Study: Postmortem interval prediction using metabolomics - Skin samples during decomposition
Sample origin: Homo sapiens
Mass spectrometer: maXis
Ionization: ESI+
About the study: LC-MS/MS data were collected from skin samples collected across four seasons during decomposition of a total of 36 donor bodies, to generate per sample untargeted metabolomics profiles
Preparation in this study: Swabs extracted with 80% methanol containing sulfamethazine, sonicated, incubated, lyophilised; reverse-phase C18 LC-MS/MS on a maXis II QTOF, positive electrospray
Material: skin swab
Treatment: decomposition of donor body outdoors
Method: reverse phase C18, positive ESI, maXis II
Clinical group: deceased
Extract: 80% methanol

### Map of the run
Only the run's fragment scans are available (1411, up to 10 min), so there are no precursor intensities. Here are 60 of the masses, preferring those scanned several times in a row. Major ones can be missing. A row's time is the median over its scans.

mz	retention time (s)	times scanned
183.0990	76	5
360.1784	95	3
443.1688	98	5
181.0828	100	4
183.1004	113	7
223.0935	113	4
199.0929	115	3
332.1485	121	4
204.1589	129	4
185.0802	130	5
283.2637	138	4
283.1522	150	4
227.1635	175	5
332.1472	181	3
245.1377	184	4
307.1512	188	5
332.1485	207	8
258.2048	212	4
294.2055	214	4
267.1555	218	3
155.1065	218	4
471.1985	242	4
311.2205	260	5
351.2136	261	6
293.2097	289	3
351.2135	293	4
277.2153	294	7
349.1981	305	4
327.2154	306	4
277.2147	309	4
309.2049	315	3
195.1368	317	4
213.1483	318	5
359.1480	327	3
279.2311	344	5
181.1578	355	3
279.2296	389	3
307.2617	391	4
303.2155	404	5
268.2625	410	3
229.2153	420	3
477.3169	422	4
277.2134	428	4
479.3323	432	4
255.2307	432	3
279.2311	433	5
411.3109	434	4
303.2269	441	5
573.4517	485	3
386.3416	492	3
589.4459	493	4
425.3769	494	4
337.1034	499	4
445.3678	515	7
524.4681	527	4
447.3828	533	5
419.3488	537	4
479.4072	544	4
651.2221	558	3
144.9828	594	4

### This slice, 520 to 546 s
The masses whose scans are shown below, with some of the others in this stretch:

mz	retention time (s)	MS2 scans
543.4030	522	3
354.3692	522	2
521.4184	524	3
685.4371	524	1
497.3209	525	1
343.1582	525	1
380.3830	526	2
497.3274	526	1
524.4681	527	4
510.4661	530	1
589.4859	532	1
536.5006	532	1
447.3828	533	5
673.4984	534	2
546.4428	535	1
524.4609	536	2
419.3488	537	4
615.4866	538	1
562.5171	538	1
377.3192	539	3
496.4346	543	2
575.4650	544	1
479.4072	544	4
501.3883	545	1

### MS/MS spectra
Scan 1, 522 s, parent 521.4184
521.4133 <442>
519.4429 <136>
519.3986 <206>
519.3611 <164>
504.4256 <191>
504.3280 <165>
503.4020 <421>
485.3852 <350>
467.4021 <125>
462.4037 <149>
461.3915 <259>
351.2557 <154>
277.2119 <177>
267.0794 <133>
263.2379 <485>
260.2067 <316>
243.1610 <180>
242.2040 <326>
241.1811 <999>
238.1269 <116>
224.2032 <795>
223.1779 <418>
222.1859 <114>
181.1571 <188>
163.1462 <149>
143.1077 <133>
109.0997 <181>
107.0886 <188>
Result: Ion formula probably C30H58NaO5+. Another ion of the same compound would help confirm this. (p = 0.54).
Assigned peaks:
- 143.1077 = C8H15O2+
- 241.1811 = C14H25O3+
- 243.1610 = C13H23O4+
- 263.2379 = C18H31O+
- 277.2119 = C16H30NaO2+
- 467.4021 = C27H56NaO4+
- 503.4020 = C30H56NaO4+
- 521.4133 = precursor

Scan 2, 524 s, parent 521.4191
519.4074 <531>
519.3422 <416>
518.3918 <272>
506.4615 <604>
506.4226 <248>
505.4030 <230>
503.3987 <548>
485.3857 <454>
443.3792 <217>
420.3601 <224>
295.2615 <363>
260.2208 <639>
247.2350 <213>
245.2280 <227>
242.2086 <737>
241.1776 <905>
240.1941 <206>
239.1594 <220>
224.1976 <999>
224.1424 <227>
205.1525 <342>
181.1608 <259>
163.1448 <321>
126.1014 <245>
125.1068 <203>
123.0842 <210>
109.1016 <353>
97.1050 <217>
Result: Low-mass fragments fit 109.1016 C8H13+.

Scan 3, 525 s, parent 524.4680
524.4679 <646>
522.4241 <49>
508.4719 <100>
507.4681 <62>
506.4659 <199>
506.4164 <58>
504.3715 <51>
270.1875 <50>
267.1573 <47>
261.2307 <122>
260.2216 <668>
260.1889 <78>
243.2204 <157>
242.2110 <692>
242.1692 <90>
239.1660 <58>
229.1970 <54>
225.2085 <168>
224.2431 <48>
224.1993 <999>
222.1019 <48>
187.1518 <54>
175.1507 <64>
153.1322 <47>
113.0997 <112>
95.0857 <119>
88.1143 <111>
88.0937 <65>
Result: Composition C32H62NO4+; not identified further. This scan alone may not settle the call. (p = 0.98).
Assigned peaks:
- 95.0857 = C7H11+
- 224.1993 = C14H26NO+
- 229.1970 = C17H25+
- 239.1660 = C14H23O3+
- 242.2110 = C14H28NO2+
- 260.2216 = C14H30NO3+
- 267.1573 = C15H23O4+
- 524.4679 = precursor

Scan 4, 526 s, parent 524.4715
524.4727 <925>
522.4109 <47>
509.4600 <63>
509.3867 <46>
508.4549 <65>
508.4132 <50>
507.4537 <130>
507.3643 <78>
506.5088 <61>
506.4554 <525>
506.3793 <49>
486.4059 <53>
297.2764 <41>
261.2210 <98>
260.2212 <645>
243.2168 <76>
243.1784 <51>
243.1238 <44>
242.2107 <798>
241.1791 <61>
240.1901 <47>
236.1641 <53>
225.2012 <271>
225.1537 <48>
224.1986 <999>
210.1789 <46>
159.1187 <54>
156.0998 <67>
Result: Composition C32H62NO4+; not identified further. This scan alone may not settle the call. (p = 0.93).
Assigned peaks:
- 159.1187 = C12H15+
- 224.1986 = C14H26NO+
- 236.1641 = C14H22NO2+
- 241.1791 = C14H25O3+
- 242.2107 = C14H28NO2+
- 260.2212 = C14H30NO3+
- 261.2210 = C18H29O+
- 297.2764 = C19H37O2+
- 506.4554 = C32H60NO3+
- 524.4727 = precursor

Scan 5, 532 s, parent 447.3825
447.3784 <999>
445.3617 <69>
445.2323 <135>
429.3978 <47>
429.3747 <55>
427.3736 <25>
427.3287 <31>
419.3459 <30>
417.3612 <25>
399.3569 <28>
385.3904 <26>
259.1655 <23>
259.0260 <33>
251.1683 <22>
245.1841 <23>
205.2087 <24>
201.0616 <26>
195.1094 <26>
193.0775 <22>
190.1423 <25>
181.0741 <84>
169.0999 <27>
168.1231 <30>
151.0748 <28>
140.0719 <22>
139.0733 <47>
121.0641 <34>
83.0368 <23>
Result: Ion formula probably C29H51O3+.

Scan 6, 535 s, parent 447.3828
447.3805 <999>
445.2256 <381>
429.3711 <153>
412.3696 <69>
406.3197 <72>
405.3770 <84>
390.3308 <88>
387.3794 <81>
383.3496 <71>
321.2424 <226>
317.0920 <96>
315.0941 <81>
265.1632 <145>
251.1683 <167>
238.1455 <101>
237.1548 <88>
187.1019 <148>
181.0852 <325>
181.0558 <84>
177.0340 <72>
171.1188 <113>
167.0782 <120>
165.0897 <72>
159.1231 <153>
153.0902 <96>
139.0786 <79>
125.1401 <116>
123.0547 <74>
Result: Ion formula probably C29H51O3+.

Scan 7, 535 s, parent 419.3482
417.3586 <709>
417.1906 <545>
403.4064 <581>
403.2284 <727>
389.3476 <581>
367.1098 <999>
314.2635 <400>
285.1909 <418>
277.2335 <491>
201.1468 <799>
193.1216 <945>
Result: Ion formula probably C27H47O3+. This scan alone may not settle the call.

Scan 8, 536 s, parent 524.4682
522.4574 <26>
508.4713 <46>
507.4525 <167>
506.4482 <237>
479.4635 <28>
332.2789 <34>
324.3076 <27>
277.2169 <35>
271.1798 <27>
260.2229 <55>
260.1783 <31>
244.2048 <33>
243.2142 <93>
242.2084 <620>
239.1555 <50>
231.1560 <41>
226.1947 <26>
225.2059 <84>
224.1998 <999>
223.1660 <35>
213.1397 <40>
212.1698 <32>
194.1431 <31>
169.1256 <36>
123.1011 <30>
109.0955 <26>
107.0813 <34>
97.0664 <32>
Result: A weak lead: Cer 32:2;O3, C32H61NO4, [M+H]+. Much of the strong signal is not assigned to this ion.

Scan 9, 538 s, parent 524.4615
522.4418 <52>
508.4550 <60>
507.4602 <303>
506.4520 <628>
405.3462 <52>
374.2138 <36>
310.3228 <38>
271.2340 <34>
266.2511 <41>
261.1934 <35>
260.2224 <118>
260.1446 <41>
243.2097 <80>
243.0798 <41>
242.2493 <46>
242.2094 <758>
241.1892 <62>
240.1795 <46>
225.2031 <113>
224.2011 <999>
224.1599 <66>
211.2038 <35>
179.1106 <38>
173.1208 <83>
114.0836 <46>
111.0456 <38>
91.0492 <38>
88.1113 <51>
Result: Likely the lipid Cer 32:2;O3 (C32H61NO4, [M+H]+). (p = 0.74).
Assigned peaks:
- 88.1113 = C5H14N+
- 224.2011 = C14H26NO+
- 242.2094 = C14H28NO2+
- 242.2493 = C15H32NO+
- 243.2097 = C18H27+
- 260.2224 = C14H30NO3+
- 506.4520 = C32H60NO3+

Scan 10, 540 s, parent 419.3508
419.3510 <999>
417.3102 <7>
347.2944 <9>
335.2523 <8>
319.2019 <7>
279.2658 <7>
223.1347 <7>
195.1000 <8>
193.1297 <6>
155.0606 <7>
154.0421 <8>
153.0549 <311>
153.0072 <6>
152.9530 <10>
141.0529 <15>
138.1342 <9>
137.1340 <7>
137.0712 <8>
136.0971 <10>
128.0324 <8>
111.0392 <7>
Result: Ion formula probably C27H47O3+. This scan alone may not settle the call. (p = 0.73).
Assigned peaks:
- 153.0549 = C8H9O3+
- 419.3510 = precursor

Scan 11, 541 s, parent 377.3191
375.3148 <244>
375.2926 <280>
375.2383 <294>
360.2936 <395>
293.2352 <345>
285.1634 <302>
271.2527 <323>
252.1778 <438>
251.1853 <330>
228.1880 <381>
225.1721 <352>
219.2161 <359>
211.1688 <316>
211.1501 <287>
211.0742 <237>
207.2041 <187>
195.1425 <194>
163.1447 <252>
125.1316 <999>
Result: Neutral losses: NH3 to 360.2936. Low-mass fragments fit 125.1316 C9H17+.

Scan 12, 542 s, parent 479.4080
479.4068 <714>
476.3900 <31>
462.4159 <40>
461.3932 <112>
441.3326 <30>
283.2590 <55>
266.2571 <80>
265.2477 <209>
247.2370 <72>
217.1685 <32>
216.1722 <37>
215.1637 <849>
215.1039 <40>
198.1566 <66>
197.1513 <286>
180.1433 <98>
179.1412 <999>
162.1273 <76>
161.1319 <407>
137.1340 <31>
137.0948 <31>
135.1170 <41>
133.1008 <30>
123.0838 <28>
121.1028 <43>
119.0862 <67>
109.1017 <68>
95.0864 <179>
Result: Ion C30H55O4+, likely [M+H]+ of C30H54O4; structure open. (p = 0.83).
Assigned peaks:
- 95.0864 = C7H11+
- 109.1017 = C8H13+
- 119.0862 = C9H11+
- 121.1028 = C9H13+
- 135.1170 = C10H15+
- 161.1319 = C12H17+
- 179.1412 = C12H19O+
- 215.1637 = C12H23O3+
- 479.4068 = precursor
Possible structures for C30H54O4 [M+H]+ (probability):
- CCCCCCCCC=CCCCCCCCC(=O)OCCCCCCCCC1CCC(=O)O1 (in silico), p=6%
- CCCCCCCCC=CCCCCCCCC(=O)OC(CCCCCC)CC1CCC(=O)O1 (in silico), p=4%
- CCCCCCCCC=CCCCCCCCC(=O)OC1CC(=O)OC(CCCCCCC)C1 (in silico), p=3%
- other, p=87%

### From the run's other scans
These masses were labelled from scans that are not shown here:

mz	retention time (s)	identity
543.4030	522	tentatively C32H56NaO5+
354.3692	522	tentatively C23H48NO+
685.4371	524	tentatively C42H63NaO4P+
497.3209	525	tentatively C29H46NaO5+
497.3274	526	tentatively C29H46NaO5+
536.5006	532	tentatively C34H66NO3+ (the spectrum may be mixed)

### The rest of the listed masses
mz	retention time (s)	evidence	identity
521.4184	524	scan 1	tentatively C30H58NaO5+
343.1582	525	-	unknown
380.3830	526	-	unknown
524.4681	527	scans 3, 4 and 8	tentatively Cer 32:2;O3, C32H61NO4 [M+H]+ (the spectrum may be mixed)
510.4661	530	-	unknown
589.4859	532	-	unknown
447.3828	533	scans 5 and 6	tentatively C29H51O3+
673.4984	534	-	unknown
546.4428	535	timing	probably [M+Na]+ of the molecule that gives 524.4609 (likely Cer 32:2;O3)
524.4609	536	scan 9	likely Cer 32:2;O3, C32H61NO4 [M+H]+
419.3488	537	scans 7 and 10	tentatively C27H47O3+
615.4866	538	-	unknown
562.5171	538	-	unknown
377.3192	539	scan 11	unknown
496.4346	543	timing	probably [M+NH4]+ of the molecule that gives 479.4072 (C30H54O4)
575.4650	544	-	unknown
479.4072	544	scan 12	probably C30H54O4 [M+H]+
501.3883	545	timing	probably [M+Na]+ of the molecule that gives 479.4072 (C30H54O4)

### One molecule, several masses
- At 536 s, 2 masses probably come from one molecule, likely Cer 32:2;O3 (C32H61NO4): 524.4609 [M+H]+ and 546.4428 [M+Na]+.
- At 544 s, 3 masses probably come from one molecule, C30H54O4: 479.4072 [M+H]+, 501.3883 [M+Na]+ and 496.4346 [M+NH4]+.